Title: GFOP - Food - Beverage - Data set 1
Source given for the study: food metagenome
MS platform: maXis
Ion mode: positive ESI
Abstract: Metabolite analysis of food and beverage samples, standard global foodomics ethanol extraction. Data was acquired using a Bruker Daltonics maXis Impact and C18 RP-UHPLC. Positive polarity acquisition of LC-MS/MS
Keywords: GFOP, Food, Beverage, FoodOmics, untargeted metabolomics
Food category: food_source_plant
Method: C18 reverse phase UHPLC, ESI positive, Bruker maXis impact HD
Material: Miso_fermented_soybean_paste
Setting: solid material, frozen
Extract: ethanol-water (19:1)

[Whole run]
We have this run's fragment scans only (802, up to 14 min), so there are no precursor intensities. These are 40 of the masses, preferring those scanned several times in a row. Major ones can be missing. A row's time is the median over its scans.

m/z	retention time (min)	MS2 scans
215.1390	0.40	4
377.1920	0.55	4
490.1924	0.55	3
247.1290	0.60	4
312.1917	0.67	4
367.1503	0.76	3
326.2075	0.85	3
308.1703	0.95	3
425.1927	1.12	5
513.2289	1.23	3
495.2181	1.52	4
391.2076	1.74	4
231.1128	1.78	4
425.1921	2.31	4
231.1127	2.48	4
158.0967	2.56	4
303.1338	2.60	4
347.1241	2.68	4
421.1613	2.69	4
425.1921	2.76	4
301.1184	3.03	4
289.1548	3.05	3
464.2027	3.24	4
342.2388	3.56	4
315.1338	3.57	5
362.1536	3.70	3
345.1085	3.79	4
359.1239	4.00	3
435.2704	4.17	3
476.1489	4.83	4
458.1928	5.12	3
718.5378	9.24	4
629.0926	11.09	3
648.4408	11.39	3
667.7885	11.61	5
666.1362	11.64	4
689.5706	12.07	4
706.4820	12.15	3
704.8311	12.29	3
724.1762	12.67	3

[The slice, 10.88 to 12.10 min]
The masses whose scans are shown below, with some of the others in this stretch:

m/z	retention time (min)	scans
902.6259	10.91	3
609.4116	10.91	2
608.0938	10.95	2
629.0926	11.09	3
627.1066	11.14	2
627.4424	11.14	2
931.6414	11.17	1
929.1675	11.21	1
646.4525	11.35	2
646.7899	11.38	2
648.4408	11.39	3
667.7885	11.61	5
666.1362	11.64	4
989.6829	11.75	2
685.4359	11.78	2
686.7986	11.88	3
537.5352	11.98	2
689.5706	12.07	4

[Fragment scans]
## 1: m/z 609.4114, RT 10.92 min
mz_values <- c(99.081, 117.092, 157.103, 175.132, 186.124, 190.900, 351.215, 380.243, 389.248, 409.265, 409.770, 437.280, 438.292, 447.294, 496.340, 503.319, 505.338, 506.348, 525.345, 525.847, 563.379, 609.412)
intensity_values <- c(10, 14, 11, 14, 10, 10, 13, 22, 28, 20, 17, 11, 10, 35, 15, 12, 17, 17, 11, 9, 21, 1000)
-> Fragments with one fitting formula: 117.092 C6H13O2+, 99.081 C6H11O+. No formula scored well. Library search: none.

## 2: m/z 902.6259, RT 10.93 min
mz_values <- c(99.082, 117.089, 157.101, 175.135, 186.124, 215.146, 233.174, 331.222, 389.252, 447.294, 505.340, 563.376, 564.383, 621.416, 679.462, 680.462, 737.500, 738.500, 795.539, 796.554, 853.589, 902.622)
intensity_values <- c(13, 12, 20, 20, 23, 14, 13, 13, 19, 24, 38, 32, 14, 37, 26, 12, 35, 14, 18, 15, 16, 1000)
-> Fragments with one fitting formula: 157.101 C12H13+. No formula scored well. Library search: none.

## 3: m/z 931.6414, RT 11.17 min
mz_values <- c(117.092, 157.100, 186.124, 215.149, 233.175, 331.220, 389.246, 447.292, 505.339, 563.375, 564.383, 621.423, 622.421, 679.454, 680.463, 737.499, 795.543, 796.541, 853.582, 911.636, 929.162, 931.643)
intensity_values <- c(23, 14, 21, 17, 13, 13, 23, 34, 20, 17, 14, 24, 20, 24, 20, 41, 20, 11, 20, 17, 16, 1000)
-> Neutral losses: HF to 911.636. No formula scored well. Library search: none.

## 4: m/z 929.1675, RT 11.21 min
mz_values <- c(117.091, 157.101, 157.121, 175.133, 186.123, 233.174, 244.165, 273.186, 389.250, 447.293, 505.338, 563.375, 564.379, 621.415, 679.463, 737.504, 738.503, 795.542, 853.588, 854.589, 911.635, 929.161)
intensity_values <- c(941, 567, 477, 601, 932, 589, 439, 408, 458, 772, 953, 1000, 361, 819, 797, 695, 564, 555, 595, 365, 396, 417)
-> Fragments with one fitting formula: 157.101 C12H13+, 117.091 C6H13O2+. No formula scored well. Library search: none.

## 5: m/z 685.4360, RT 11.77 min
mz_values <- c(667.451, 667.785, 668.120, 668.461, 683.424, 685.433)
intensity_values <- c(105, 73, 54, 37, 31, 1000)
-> Composition C42H63NaO4P+; not identified further. This ion alone may not settle the call.

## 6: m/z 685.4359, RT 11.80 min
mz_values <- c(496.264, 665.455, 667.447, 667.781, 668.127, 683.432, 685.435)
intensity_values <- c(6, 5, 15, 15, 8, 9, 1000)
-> Tentative composition C42H63NaO4P+. This ion alone may not settle the call.

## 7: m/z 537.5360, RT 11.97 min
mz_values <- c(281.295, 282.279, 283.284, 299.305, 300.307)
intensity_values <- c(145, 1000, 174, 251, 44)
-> [M+H]+ of C34H68N2O2; a weak lead is N-[2-(hexadecanoylamino)ethyl]hexadecanamide, CCCCCCCCCCCCCCCC(=O)NCCNC(=O)CCCCCCCCCCCCCCC or something close to it. Confidence 0.68.
Peaks:
- 299.305 C18H39N2O+
- 282.279 C18H36NO+
- 281.295 C18H37N2+

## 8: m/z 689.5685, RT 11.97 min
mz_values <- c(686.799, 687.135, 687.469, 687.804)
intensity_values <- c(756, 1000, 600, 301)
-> Tentative composition C41H78NaO6+. Some main peaks are unassigned, so the spectrum may be mixed.

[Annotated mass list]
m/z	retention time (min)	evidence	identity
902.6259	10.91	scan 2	unknown
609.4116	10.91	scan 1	unknown
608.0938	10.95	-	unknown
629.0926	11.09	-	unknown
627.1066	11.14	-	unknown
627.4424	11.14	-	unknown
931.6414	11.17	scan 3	unknown
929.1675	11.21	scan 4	unknown
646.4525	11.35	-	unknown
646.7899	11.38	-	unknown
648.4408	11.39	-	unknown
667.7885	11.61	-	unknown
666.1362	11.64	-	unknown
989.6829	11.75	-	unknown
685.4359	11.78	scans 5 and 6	probably C42H63NaO4P+
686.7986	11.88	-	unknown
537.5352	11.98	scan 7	tentatively N-[2-(hexadecanoylamino)ethyl]hexadecanamide or an isomer, C34H68N2O2 [M+H]+, usually a lab contaminant
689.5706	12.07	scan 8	tentatively C41H78NaO6+ (the spectrum may be mixed)